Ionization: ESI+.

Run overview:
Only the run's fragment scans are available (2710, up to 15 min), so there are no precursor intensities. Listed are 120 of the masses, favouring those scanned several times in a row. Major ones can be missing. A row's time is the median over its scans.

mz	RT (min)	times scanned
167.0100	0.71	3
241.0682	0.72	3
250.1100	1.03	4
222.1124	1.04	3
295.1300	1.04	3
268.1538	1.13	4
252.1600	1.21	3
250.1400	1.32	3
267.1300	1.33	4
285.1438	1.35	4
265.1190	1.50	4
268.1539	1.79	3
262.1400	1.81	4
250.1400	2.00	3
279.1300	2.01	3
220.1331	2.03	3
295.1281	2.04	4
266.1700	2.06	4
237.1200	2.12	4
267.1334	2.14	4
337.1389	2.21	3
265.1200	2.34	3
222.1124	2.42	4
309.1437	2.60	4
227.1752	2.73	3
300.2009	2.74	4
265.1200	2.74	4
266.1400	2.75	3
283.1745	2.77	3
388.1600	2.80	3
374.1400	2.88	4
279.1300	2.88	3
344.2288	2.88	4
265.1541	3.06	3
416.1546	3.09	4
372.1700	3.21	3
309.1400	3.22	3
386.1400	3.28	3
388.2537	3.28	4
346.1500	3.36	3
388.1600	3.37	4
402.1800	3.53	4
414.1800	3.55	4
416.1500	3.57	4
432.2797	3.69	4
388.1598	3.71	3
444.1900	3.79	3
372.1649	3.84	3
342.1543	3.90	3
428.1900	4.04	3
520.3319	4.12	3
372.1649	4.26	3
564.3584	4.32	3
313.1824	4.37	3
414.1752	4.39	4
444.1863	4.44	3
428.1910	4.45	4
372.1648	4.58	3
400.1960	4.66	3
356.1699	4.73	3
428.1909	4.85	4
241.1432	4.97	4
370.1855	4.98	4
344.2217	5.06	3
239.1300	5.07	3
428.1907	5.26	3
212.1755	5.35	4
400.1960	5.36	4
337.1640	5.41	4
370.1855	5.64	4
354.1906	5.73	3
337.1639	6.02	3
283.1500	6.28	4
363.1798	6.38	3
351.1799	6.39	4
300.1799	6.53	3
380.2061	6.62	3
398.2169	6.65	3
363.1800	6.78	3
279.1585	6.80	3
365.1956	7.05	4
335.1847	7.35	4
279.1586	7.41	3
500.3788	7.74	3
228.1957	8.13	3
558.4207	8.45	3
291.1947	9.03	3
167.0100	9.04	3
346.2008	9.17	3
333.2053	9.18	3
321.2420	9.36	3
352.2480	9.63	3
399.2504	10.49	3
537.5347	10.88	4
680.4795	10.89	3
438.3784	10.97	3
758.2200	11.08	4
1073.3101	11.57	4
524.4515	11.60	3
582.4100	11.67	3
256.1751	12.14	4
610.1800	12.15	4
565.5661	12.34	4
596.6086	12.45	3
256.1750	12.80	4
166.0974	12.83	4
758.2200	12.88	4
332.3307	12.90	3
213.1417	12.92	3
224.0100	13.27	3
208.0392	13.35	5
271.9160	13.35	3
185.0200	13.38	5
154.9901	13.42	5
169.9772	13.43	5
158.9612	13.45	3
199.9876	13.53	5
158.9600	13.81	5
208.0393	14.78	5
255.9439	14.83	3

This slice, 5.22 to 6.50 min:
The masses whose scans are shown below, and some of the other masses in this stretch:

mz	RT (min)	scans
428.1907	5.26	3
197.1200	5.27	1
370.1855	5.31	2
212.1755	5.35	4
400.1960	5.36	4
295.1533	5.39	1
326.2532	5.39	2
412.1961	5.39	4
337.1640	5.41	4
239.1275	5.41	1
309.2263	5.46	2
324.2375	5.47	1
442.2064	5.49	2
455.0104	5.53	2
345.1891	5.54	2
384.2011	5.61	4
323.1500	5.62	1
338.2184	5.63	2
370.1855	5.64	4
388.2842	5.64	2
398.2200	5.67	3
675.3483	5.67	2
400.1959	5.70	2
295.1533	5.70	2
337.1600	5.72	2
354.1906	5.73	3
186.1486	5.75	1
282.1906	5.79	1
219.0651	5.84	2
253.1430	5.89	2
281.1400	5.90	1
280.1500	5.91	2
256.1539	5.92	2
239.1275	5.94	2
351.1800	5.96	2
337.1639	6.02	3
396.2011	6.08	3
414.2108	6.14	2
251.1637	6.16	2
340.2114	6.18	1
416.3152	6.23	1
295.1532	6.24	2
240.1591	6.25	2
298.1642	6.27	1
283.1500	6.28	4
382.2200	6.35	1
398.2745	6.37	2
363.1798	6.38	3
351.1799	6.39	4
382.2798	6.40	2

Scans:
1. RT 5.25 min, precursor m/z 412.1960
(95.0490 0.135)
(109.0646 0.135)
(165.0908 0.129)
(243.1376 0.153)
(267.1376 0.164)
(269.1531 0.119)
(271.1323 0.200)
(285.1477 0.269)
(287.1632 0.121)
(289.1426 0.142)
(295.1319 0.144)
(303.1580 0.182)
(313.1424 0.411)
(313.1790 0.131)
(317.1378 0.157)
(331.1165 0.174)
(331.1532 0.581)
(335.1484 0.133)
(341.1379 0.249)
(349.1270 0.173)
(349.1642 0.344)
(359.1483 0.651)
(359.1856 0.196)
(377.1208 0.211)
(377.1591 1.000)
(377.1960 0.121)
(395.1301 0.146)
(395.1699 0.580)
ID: Likely formula C20H26O8 ([M+NH4]+, ion C20H30NO8+). (p = 0.97).
Peak assignments: m/z 395.1699 C20H27O8+ loss of NH3; m/z 377.1591 C20H25O7+ loss of H2O + NH3; m/z 359.1483 C20H23O6+ loss of 2 H2O + NH3; m/z 349.1642 C19H25O6+ loss of CH5NO2; m/z 349.1270 C18H21O7+; m/z 341.1379 C20H21O5+; m/z 335.1484 C18H23O6+ loss of C2H7NO2; m/z 331.1532 C19H23O5+; m/z 331.1165 C18H19O6+; m/z 317.1378 C18H21O5+; m/z 313.1424 C19H21O4+; m/z 303.1580 C18H23O4+; m/z 295.1319 C19H19O3+; m/z 289.1426 C17H21O4+; m/z 287.1632 C18H23O3+; m/z 285.1477 C18H21O3+; m/z 271.1323 C17H19O3+; m/z 269.1531 C18H21O2+; m/z 267.1376 C18H19O2+; m/z 243.1376 C16H19O2+; m/z 165.0908 C10H13O2+; m/z 109.0646 C7H9O+; m/z 95.0490 C6H7O+

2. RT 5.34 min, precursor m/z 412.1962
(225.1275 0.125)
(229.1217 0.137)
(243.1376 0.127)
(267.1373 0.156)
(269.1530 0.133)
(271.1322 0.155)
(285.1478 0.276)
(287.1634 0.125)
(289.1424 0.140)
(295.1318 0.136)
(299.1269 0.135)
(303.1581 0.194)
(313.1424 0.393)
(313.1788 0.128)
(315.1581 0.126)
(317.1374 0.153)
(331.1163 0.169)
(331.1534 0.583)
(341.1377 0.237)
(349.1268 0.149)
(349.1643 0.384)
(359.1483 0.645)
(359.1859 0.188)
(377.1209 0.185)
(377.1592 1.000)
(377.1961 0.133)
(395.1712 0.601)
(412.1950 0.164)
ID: Likely formula C20H26O8 ([M+NH4]+, ion C20H30NO8+). (p = 0.99).
Peak assignments: m/z 412.1950 precursor; m/z 377.1592 C20H25O7+ loss of H2O + NH3; m/z 359.1483 C20H23O6+ loss of 2 H2O + NH3; m/z 349.1643 C19H25O6+ loss of CH5NO2; m/z 349.1268 C18H21O7+; m/z 341.1377 C20H21O5+; m/z 331.1534 C19H23O5+; m/z 331.1163 C18H19O6+; m/z 317.1374 C18H21O5+; m/z 315.1581 C19H23O4+; m/z 313.1424 C19H21O4+; m/z 303.1581 C18H23O4+; m/z 299.1269 C18H19O4+; m/z 295.1318 C19H19O3+; m/z 289.1424 C17H21O4+; m/z 287.1634 C18H23O3+; m/z 285.1478 C18H21O3+; m/z 271.1322 C17H19O3+; m/z 269.1530 C18H21O2+; m/z 267.1373 C18H19O2+; m/z 243.1376 C16H19O2+; m/z 229.1217 C15H17O2+; m/z 225.1275 C16H17O+

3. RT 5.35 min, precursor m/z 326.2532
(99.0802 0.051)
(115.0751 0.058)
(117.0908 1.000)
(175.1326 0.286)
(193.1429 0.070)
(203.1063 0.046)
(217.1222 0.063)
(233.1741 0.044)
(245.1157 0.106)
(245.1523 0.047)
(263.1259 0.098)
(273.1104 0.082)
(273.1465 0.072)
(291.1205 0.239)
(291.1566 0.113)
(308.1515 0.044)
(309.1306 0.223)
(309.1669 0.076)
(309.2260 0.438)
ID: Likely formula C15H32O6 ([M+NH4]+, ion C15H36NO6+). (p = 0.99). Likely class: Organooxygen compounds.
Peak assignments: m/z 309.2260 C15H33O6+ loss of NH3; m/z 233.1741 C12H25O4+; m/z 193.1429 C9H21O4+; m/z 175.1326 C9H19O3+; m/z 117.0908 C6H13O2+; m/z 115.0751 C6H11O2+; m/z 99.0802 C6H11O+

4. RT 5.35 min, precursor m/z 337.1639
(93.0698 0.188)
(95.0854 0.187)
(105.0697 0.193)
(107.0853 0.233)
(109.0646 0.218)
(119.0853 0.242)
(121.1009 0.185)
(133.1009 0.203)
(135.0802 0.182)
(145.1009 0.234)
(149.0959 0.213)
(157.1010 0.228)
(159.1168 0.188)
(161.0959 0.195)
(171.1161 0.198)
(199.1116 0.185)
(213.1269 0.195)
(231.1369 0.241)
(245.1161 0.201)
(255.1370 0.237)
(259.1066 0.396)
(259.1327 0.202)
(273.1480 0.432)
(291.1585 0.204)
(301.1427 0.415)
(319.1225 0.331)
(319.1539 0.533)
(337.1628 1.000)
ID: The ion is C18H25O6+. (p = 1.00).
Peak assignments: m/z 337.1628 precursor; m/z 319.1539 C18H23O5+ loss of H2O; m/z 301.1427 C18H21O4+ loss of 2 H2O; m/z 291.1585 C17H23O4+ loss of CH2O2; m/z 273.1480 C17H21O3+ loss of CH2O2 + H2O; m/z 259.1327 C16H19O3+ loss of C2H6O3; m/z 255.1370 C17H19O2+; m/z 245.1161 C15H17O3+ loss of C3H8O3; m/z 231.1369 C15H19O2+; m/z 213.1269 C15H17O+; m/z 199.1116 C14H15O+; m/z 171.1161 C13H15+; m/z 161.0959 C11H13O+; m/z 157.1010 C12H13+; m/z 149.0959 C10H13O+; m/z 135.0802 C9H11O+; m/z 119.0853 C9H11+; m/z 109.0646 C7H9O+; m/z 107.0853 C8H11+; m/z 105.0697 C8H9+; m/z 95.0854 C7H11+; m/z 93.0698 C7H9+

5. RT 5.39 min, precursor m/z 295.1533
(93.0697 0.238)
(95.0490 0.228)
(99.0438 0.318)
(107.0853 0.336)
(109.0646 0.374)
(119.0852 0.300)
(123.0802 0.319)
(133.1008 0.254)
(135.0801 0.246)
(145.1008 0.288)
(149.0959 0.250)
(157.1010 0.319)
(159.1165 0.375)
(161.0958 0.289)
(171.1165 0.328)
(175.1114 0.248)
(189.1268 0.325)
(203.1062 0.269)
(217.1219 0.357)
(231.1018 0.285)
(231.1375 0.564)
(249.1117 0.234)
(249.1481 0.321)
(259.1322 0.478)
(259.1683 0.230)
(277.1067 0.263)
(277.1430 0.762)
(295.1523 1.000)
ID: Likely formula C16H22O5 ([M+H]+, ion C16H23O5+). (p = 0.96).
Peak assignments: m/z 295.1523 precursor; m/z 277.1430 C16H21O4+ loss of H2O; m/z 259.1322 C16H19O3+ loss of 2 H2O; m/z 249.1481 C15H21O3+ loss of CH2O2; m/z 249.1117 C14H17O4+ loss of C2H6O; m/z 231.1375 C15H19O2+ loss of CH2O2 + H2O; m/z 231.1018 C14H15O3+; m/z 217.1219 C14H17O2+ loss of C2H6O3; m/z 203.1062 C13H15O2+ loss of C3H8O3; m/z 189.1268 C13H17O+; m/z 175.1114 C12H15O+; m/z 171.1165 C13H15+; m/z 161.0958 C11H13O+; m/z 157.1010 C12H13+; m/z 149.0959 C10H13O+; m/z 135.0801 C9H11O+; m/z 123.0802 C8H11O+; m/z 119.0852 C9H11+; m/z 109.0646 C7H9O+; m/z 107.0853 C8H11+; m/z 99.0438 C5H7O2+; m/z 95.0490 C6H7O+; m/z 93.0697 C7H9+

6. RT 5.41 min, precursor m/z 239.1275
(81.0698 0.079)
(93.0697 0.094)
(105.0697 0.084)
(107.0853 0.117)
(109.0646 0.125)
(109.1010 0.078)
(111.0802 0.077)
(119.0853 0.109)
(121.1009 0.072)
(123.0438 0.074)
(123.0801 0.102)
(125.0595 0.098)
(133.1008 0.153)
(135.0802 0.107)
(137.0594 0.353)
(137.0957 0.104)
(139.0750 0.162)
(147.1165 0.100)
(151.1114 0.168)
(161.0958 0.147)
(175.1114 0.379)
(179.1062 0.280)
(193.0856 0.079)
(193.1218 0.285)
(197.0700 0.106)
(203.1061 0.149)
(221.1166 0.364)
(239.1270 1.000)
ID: The ion is C13H19O4+. (p = 1.00).
Peak assignments: m/z 239.1270 precursor; m/z 221.1166 C13H17O3+ loss of H2O; m/z 203.1061 C13H15O2+ loss of 2 H2O; m/z 193.1218 C12H17O2+ loss of CH2O2; m/z 193.0856 C11H13O3+ loss of C2H6O; m/z 179.1062 C11H15O2+ loss of C2H4O2; m/z 175.1114 C12H15O+ loss of CH2O2 + H2O; m/z 161.0958 C11H13O+ loss of C2H6O3; m/z 151.1114 C10H15O+ loss of C3H4O3; m/z 147.1165 C11H15+ loss of C2H4O4; m/z 139.0750 C8H11O2+; m/z 137.0957 C9H13O+; m/z 137.0594 C8H9O2+; m/z 135.0802 C9H11O+; m/z 125.0595 C7H9O2+; m/z 123.0801 C8H11O+; m/z 123.0438 C7H7O2+; m/z 119.0853 C9H11+; m/z 111.0802 C7H11O+; m/z 109.1010 C8H13+; m/z 109.0646 C7H9O+; m/z 107.0853 C8H11+; m/z 105.0697 C8H9+; m/z 93.0697 C7H9+; m/z 81.0698 C6H9+

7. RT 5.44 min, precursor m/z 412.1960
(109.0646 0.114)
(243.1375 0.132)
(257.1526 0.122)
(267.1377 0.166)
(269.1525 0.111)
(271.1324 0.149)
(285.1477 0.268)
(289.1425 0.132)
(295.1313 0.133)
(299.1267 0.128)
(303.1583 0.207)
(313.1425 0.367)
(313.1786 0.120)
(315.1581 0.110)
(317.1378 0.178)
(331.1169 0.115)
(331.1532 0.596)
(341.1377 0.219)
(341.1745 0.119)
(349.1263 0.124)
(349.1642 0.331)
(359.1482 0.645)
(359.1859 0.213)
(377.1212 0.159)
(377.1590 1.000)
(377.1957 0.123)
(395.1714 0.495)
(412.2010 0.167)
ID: Likely formula C20H26O8 ([M+NH4]+, ion C20H30NO8+). (p = 0.98).
Peak assignments: m/z 377.1590 C20H25O7+ loss of H2O + NH3; m/z 359.1482 C20H23O6+ loss of 2 H2O + NH3; m/z 349.1642 C19H25O6+ loss of CH5NO2; m/z 341.1377 C20H21O5+; m/z 331.1532 C19H23O5+; m/z 331.1169 C18H19O6+; m/z 317.1378 C18H21O5+; m/z 315.1581 C19H23O4+; m/z 313.1425 C19H21O4+; m/z 303.1583 C18H23O4+; m/z 299.1267 C18H19O4+; m/z 295.1313 C19H19O3+; m/z 289.1425 C17H21O4+; m/z 285.1477 C18H21O3+; m/z 271.1324 C17H19O3+; m/z 269.1525 C18H21O2+; m/z 267.1377 C18H19O2+; m/z 257.1526 C17H21O2+; m/z 243.1375 C16H19O2+; m/z 109.0646 C7H9O+

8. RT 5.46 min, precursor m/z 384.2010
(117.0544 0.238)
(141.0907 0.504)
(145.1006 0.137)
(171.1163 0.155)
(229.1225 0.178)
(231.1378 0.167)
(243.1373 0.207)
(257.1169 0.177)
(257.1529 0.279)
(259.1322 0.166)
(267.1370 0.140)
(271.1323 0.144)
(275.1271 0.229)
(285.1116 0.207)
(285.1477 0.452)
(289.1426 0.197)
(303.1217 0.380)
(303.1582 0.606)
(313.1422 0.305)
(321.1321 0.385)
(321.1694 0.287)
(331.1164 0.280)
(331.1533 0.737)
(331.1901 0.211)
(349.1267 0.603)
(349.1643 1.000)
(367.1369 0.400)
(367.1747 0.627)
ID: Likely formula C19H26O7 ([M+NH4]+, ion C19H30NO7+). (p = 0.96).
Peak assignments: m/z 367.1747 C19H27O7+ loss of NH3; m/z 349.1643 C19H25O6+ loss of H2O + NH3; m/z 331.1533 C19H23O5+ loss of 2 H2O + NH3; m/z 321.1694 C18H25O5+ loss of CH5NO2; m/z 321.1321 C17H21O6+; m/z 313.1422 C19H21O4+; m/z 303.1582 C18H23O4+; m/z 303.1217 C17H19O5+; m/z 289.1426 C17H21O4+; m/z 285.1477 C18H21O3+; m/z 285.1116 C17H17O4+; m/z 275.1271 C16H19O4+; m/z 271.1323 C17H19O3+; m/z 267.1370 C18H19O2+; m/z 259.1322 C16H19O3+; m/z 257.1529 C17H21O2+; m/z 257.1169 C16H17O3+; m/z 243.1373 C16H19O2+; m/z 231.1378 C15H19O2+; m/z 171.1163 C13H15+; m/z 141.0907 C8H13O2+; m/z 117.0544 C5H9O3+

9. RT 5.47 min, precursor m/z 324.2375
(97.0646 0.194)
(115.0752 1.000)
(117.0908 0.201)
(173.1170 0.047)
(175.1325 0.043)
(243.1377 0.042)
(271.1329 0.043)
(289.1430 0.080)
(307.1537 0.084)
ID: Likely formula C15H30O6 ([M+NH4]+, ion C15H34NO6+). (p = 0.99).
Peak assignments: m/z 175.1325 C9H19O3+; m/z 173.1170 C9H17O3+; m/z 117.0908 C6H13O2+; m/z 115.0752 C6H11O2+; m/z 97.0646 C6H9O+

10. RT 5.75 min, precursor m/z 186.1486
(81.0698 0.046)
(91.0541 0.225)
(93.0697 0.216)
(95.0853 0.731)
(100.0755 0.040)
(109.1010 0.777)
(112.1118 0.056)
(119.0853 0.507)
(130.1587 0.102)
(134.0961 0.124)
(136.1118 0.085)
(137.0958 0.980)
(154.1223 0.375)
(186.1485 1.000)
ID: The ion is C10H20NO2+. (p = 1.00).
Peak assignments: m/z 186.1485 precursor; m/z 154.1223 C9H16NO+ loss of CH4O; m/z 137.0958 C9H13O+; m/z 136.1118 C9H14N+; m/z 134.0961 C9H12N+; m/z 130.1587 C8H20N+ loss of C2O2; m/z 119.0853 C9H11+; m/z 112.1118 C7H14N+ loss of C3H6O2; m/z 109.1010 C8H13+ loss of C2H7NO2; m/z 100.0755 C5H10NO+ loss of C5H10O; m/z 95.0853 C7H11+ loss of C3H9NO2; m/z 93.0697 C7H9+; m/z 91.0541 C7H7+; m/z 81.0698 C6H9+

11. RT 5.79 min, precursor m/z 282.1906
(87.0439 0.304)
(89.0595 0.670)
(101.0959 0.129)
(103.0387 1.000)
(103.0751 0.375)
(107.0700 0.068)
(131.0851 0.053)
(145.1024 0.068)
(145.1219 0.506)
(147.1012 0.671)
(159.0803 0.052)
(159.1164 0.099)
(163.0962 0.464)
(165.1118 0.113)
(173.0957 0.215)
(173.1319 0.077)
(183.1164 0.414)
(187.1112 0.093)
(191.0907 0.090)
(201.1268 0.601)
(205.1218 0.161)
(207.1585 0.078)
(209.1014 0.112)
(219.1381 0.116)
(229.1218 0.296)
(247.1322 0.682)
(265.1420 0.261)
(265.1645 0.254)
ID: Likely formula C12H24O6 ([M+NH4]+, ion C12H28NO6+). (p = 0.93).
Possible structures for C12H24O6 [M+NH4]+ (probability): 2-[2-[2-(2-butoxyethoxy)ethoxy]ethoxy]acetic acid, CCCCOCCOCCOCCOCC(=O)O (0.51); not listed (0.49)
Peak assignments: m/z 265.1645 C12H25O6+ loss of NH3; m/z 209.1014 C8H17O6+ loss of C4H11N; m/z 207.1585 C10H23O4+ loss of C2H5NO2; m/z 165.1118 C7H17O4+; m/z 163.0962 C7H15O4+; m/z 147.1012 C7H15O3+; m/z 145.1219 C8H17O2+; m/z 131.0851 C10H11+; m/z 107.0700 C4H11O3+; m/z 103.0751 C5H11O2+; m/z 103.0387 C4H7O3+; m/z 101.0959 C6H13O+; m/z 89.0595 C4H9O2+; m/z 87.0439 C4H7O2+

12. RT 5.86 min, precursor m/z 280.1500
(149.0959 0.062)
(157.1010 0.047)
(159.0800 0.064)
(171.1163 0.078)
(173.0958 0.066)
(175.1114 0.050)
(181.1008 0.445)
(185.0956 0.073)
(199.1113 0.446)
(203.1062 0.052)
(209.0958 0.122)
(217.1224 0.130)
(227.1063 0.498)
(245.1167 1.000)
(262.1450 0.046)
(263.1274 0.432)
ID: No confident formula. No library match.

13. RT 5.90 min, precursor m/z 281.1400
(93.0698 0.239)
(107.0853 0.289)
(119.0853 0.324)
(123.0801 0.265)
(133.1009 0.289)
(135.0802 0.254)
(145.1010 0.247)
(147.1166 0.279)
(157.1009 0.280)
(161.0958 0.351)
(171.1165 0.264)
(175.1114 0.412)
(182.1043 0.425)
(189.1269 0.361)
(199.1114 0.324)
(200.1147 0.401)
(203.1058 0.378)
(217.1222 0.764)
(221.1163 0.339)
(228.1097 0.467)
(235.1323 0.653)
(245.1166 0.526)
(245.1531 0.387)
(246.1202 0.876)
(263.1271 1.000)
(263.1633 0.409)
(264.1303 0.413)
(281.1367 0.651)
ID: Small ions: 171.1165 C13H15+, 157.1009 C12H13+, 147.1166 C11H15+, 135.0802 C9H11O+, 123.0801 C8H11O+, 119.0853 C9H11+, 107.0853 C8H11+, 93.0698 C7H9+. No confident formula. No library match.

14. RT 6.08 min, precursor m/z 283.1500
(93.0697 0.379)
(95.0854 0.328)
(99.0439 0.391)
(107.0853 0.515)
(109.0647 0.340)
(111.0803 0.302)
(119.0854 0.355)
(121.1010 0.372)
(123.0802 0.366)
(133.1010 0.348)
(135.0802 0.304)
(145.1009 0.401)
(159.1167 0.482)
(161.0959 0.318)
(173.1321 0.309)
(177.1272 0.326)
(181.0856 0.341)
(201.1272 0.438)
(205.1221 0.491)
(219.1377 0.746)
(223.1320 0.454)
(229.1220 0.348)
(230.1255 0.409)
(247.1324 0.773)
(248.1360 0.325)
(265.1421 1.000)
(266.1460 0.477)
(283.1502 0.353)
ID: Small ions: 173.1321 C13H17+, 119.0854 C9H11+, 111.0803 C7H11O+, 107.0853 C8H11+, 99.0439 C5H7O2+, 95.0854 C7H11+, 93.0697 C7H9+. No confident formula. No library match.

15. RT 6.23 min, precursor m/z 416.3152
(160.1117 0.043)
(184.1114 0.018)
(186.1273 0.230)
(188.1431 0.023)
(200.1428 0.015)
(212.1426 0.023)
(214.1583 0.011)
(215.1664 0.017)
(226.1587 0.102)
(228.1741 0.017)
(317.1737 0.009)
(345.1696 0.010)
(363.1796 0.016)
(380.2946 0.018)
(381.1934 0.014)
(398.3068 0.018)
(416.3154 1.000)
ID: The ion is C26H42NO3+. (p = 0.91).
Peak assignments: m/z 416.3154 precursor; m/z 380.2946 C26H38NO+ loss of 2 H2O; m/z 228.1741 C16H22N+; m/z 226.1587 C16H20N+; m/z 214.1583 C15H20N+; m/z 212.1426 C15H18N+; m/z 200.1428 C14H18N+; m/z 188.1431 C13H18N+; m/z 186.1273 C13H16N+; m/z 184.1114 C13H14N+; m/z 160.1117 C11H14N+

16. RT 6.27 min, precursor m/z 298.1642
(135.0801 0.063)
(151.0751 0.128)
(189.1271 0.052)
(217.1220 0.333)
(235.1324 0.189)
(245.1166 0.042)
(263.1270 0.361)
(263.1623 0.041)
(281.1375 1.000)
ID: Level 3: related to the [M+NH4]+ ion of Ambrosic acid, C=C(C(=O)O)C1CC2(C)C(=O)CCC23OC1CC3C, with +O (+15.9949 Da). That gives C15H20O5 ([M+NH4]+). Likely change: an extra oxygen (hydroxylated or oxidized form). Treat the relationship as a lead only.
Peak assignments: m/z 281.1375 C15H21O5+ loss of NH3; m/z 263.1270 C15H19O4+ loss of H2O + NH3; m/z 245.1166 C15H17O3+ loss of 2 H2O + NH3; m/z 235.1324 C14H19O3+ loss of CH5NO2; m/z 217.1220 C14H17O2+; m/z 189.1271 C13H17O+; m/z 135.0801 C9H11O+

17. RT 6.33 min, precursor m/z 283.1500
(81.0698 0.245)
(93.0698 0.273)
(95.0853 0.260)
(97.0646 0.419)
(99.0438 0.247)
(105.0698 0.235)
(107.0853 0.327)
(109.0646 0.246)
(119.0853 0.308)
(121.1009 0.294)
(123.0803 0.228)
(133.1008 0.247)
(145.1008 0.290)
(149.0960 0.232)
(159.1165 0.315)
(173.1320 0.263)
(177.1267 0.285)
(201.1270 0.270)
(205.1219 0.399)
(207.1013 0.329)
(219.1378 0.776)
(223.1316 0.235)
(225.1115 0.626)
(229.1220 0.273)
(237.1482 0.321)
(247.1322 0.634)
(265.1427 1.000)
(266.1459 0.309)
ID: Small ions: 173.1320 C13H17+, 119.0853 C9H11+, 107.0853 C8H11+, 105.0698 C8H9+, 99.0438 C5H7O2+, 97.0646 C6H9O+, 95.0853 C7H11+, 93.0698 C7H9+, 81.0698 C6H9+. No confident formula. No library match.

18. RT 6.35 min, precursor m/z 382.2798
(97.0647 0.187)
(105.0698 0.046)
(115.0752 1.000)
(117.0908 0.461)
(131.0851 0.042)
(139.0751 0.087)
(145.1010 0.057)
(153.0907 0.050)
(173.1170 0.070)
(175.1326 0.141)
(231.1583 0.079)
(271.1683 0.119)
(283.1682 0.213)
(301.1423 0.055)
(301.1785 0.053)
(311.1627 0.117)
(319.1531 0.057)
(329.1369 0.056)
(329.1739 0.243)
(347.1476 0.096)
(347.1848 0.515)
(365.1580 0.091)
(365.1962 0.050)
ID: Likely formula C18H36O7 ([M+NH4]+, ion C18H40NO7+). A better scan would help confirm this. (p = 0.92).
Peak assignments: m/z 175.1326 C9H19O3+; m/z 173.1170 C9H17O3+; m/z 153.0907 C9H13O2+; m/z 139.0751 C8H11O2+; m/z 131.0851 C10H11+; m/z 117.0908 C6H13O2+; m/z 115.0752 C6H11O2+; m/z 105.0698 C8H9+; m/z 97.0647 C6H9O+

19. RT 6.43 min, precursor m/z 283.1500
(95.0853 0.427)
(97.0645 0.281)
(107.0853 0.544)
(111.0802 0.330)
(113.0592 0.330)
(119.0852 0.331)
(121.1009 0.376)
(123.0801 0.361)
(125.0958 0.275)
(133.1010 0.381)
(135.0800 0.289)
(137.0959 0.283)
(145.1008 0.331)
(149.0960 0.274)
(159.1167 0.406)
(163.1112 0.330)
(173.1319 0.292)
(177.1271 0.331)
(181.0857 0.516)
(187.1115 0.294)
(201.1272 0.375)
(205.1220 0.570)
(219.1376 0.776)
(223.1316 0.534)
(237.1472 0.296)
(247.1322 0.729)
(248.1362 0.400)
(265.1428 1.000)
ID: Small ions: 173.1319 C13H17+, 125.0958 C8H13O+, 119.0852 C9H11+, 113.0592 C6H9O2+, 111.0802 C7H11O+, 107.0853 C8H11+, 97.0645 C6H9O+, 95.0853 C7H11+. No confident formula. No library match.

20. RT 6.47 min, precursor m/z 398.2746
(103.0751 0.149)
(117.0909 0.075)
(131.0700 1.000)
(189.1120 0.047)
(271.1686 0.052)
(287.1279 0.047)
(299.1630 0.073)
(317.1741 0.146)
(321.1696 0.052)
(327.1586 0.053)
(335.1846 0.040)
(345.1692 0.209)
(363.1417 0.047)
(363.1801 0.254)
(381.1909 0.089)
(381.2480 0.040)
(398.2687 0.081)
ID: Likely formula C18H36O8 ([M+NH4]+, ion C18H40NO8+). (p = 0.87).
Possible structures for C18H36O8 [M+NH4]+ (probability): CC(O)COC(C)COC(C)COC(C)COC(C)COC(C)C(=O)O (in silico) (0.13); CC(O)COC(C)COC(C)COC(C)C(=O)OC(C)COC(C)CO (0.04); not listed (0.83)
Peak assignments: m/z 381.2480 C18H37O8+ loss of NH3; m/z 189.1120 C9H17O4+; m/z 131.0700 C6H11O3+; m/z 117.0909 C6H13O2+; m/z 103.0751 C5H11O2+

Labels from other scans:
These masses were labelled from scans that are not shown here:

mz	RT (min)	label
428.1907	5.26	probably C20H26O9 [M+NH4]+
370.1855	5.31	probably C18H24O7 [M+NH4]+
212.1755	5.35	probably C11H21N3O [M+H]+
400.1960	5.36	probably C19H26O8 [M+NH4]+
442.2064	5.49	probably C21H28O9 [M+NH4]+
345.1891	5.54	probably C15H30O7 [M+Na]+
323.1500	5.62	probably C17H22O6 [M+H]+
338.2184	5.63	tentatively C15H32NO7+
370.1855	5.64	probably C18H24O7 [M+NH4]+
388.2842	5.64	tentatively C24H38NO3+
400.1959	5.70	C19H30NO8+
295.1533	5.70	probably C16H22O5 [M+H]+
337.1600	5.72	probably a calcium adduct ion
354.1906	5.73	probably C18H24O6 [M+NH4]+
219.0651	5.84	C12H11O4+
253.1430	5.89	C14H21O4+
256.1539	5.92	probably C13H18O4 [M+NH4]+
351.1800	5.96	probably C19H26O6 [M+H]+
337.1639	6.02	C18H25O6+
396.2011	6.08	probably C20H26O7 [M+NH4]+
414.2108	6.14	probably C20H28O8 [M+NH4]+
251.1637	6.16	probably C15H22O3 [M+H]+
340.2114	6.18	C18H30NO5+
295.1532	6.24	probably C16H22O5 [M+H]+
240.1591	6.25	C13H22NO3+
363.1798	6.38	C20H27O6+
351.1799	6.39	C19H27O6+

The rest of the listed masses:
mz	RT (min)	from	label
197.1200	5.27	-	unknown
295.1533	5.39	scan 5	probably C16H22O5 [M+H]+
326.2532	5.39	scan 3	probably C15H32O6 [M+NH4]+
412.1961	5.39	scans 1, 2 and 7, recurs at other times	probably C20H26O8 [M+NH4]+ (perhaps background, or a peak's tail)
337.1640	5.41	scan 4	C18H25O6+
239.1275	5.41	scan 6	C13H19O4+
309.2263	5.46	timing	probably [M+H]+ of the molecule that gives 326.2532 (C15H32O6)
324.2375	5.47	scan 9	probably C15H30O6 [M+NH4]+
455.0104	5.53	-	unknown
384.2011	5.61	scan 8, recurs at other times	probably C19H26O7 [M+NH4]+ (perhaps background, or a peak's tail)
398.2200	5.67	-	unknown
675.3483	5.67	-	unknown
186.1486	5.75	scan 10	C10H20NO2+
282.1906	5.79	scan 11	probably C12H24O6 [M+NH4]+
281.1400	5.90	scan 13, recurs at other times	unknown (perhaps background, or a peak's tail)
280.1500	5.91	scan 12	unknown
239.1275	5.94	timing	probably [M+H]+ of the molecule that gives 256.1539 (C13H18O4)
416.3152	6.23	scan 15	C26H42NO3+
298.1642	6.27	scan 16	probably C15H20O5 [M+NH4]+
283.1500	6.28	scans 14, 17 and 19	unknown
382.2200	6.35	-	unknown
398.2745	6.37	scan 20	probably C18H36O8 [M+NH4]+
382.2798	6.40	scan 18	probably C18H36O7 [M+NH4]+

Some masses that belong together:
- At 5.39 min, 2 masses probably come from one molecule, C15H32O6: 326.2532 [M+NH4]+ and 309.2263 [M+H]+.
- At 5.92 min, 2 masses probably come from one molecule, C13H18O4: 256.1539 [M+NH4]+ and 239.1275 [M+H]+.